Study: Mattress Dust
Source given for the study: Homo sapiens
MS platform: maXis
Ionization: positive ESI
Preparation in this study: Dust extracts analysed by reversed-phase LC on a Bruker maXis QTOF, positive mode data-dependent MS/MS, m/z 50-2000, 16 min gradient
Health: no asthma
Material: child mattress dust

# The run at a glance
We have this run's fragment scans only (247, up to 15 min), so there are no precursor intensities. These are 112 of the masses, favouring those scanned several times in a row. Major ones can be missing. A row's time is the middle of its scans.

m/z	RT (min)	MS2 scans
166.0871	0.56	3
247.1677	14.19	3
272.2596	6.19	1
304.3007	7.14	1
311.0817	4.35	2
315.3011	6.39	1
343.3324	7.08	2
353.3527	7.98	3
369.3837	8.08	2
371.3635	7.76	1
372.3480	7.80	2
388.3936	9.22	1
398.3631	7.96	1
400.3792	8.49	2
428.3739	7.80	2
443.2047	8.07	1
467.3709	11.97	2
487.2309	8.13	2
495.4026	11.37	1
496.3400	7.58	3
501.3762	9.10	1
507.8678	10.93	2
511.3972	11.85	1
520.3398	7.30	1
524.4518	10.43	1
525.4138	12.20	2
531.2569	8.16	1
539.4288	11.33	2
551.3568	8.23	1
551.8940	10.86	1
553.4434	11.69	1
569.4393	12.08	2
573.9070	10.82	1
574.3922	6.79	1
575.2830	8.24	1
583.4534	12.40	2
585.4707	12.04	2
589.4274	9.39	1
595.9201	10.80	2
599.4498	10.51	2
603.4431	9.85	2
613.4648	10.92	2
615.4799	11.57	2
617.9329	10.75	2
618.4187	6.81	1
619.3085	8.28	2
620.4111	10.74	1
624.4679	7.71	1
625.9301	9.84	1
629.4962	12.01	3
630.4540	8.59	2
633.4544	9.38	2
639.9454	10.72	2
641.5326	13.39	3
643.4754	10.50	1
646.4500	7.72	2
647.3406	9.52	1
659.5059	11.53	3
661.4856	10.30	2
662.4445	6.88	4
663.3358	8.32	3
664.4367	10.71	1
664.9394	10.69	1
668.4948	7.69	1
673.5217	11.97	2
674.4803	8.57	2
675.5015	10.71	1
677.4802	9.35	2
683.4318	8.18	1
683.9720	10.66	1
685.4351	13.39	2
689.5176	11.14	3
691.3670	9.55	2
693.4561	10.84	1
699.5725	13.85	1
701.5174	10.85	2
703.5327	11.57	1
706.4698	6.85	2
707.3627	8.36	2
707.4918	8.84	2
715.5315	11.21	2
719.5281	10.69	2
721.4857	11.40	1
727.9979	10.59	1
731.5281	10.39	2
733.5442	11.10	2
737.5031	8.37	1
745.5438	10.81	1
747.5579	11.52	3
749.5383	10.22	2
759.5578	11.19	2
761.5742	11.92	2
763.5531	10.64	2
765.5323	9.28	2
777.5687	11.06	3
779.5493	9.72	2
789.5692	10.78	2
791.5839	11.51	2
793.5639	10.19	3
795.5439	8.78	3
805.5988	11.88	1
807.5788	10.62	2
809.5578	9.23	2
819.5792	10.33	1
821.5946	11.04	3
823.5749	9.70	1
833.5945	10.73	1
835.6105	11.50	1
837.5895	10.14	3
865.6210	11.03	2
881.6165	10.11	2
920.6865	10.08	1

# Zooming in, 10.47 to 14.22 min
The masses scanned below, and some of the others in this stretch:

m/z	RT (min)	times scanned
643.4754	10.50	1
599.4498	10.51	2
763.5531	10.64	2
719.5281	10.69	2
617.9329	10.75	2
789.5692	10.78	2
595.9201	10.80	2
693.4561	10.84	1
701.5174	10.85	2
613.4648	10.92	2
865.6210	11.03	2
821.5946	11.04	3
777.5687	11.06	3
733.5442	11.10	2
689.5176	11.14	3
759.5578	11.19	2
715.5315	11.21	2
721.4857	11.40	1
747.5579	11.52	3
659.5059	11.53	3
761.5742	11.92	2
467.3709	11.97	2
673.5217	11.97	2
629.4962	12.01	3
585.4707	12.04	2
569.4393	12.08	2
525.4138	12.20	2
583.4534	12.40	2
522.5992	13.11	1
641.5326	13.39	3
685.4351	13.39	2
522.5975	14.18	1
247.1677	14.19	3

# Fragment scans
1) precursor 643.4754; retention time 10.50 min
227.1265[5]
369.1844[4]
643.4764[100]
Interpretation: Ion C34H68NaO9+, likely [M+Na]+ of C34H68O9; structure open. Another ion of the same compound would help confirm this. Estimated probability 0.75.

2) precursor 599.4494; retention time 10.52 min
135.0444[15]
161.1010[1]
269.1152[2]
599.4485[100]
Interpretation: Ion C32H64NaO8+, likely [M+Na]+ of C32H64O8; structure open. Another ion of the same compound would help confirm this. Estimated probability 0.81.
Assigned peaks: m/z 135.0444 C8H7O2+; m/z 599.4485 precursor

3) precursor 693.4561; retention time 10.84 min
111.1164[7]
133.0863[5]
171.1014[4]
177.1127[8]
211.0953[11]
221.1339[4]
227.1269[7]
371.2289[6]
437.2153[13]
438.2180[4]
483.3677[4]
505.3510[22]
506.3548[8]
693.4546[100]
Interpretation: Best ion formula, uncertain: C37H66NaO10+.
Assigned peaks: m/z 111.1164 C8H15+; m/z 171.1014 C9H15O3+; m/z 221.1339 C17H17+; m/z 371.2289 C16H35O9+; m/z 437.2153 C21H34NaO8+; m/z 693.4546 precursor

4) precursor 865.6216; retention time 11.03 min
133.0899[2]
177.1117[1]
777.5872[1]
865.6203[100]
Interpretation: Best ion formula, uncertain: C44H90NaO14+. Another ion of the same compound would help confirm this.

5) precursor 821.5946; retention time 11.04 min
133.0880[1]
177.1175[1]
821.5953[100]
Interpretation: Best ion formula, uncertain: C42H86NaO13+. This scan alone may not settle the call.

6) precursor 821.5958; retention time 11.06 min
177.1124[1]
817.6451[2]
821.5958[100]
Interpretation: Best ion formula, uncertain: C42H86NaO13+. This scan alone may not settle the call.

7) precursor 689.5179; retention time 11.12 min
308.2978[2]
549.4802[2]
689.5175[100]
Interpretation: Tentatively CCCCCCC=CCCCCCCCC(=O)OC(COC(=O)CCCCCCCCCCCCCCC)COP(=O)(O)OCCC or a related isomer (C38H73O8P, [M+H]+). This scan alone may not settle the call. Estimated probability 0.52.

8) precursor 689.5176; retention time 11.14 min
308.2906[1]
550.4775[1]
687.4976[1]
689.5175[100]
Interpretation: Best ion formula, uncertain: C38H74O8P+. This scan alone may not settle the call.

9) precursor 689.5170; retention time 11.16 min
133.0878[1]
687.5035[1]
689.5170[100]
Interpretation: Best ion formula, uncertain: C38H74O8P+. This scan alone may not settle the call.

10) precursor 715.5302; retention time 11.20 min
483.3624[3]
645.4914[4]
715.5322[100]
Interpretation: Best ion formula, uncertain: C38H76NaO10+. Another ion of the same compound would help confirm this. Estimated probability 0.57.
Assigned peaks: m/z 483.3624 C26H52NaO6+; m/z 715.5322 precursor

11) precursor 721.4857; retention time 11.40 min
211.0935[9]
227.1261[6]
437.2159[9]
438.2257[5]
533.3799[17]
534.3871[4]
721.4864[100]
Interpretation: Best ion formula, uncertain: C39H70NaO10+. Estimated probability 0.66.
Assigned peaks: m/z 211.0935 C9H16NaO4+; m/z 437.2159 C21H34NaO8+; m/z 721.4864 precursor

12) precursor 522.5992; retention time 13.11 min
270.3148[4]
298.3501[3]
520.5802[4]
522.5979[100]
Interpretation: Composition C36H76N+; not identified further. Estimated probability 0.92. Likely class: Organonitrogen compounds.
Assigned peaks: m/z 270.3148 C18H40N+; m/z 298.3501 C20H44N+; m/z 522.5979 precursor

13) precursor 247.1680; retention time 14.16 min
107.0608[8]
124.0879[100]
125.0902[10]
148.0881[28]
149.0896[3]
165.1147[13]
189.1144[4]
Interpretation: Best ion formula, uncertain: C12H19N6+. Estimated probability 0.74.
Assigned peaks: m/z 107.0608 C6H7N2+; m/z 124.0879 C6H10N3+; m/z 148.0881 C8H10N3+ (loss of C4H9N3); m/z 165.1147 C8H13N4+ (loss of C4H6N2); m/z 189.1144 C10H13N4+ (loss of C2H6N2)

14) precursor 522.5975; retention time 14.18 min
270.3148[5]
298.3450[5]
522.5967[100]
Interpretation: Composition C36H76N+; not identified further. Estimated probability 1.00. Likely class: Organonitrogen compounds.
Assigned peaks: m/z 270.3148 C18H40N+; m/z 298.3450 C20H44N+; m/z 522.5967 precursor

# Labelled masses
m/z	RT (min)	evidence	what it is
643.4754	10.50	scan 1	probably C34H68O9 [M+Na]+
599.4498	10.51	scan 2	probably C32H64O8 [M+Na]+
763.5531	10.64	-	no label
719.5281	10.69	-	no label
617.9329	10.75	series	likely an ethoxylated polymer, in a series with steps of C2H4O
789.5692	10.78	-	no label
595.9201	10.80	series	likely an ethoxylated polymer, in a series with steps of C2H4O
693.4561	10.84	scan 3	tentatively C37H66NaO10+
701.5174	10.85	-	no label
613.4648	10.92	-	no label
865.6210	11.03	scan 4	tentatively C44H90NaO14+
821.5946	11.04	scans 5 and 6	tentatively C42H86NaO13+
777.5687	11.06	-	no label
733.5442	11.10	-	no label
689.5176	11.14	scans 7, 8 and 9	tentatively CCCCCCC=CCCCCCCCC(=O)OC(COC(=O)CCCCCCCCCCCCCCC)COP(=O)(O)OCCC or an isomer, C38H73O8P [M+H]+
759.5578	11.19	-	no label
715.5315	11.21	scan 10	tentatively C38H76NaO10+
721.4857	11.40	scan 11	tentatively C39H70NaO10+
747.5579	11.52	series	likely an ethoxylated polymer, in a series with steps of C2H4O
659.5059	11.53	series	likely an ethoxylated polymer, in a series with steps of C2H4O
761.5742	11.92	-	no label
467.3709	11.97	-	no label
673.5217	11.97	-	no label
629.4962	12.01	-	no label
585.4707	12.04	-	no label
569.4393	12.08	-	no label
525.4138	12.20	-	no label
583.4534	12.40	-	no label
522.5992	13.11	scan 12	C36H76N+
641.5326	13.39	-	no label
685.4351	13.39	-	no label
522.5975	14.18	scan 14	C36H76N+
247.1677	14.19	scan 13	tentatively C12H19N6+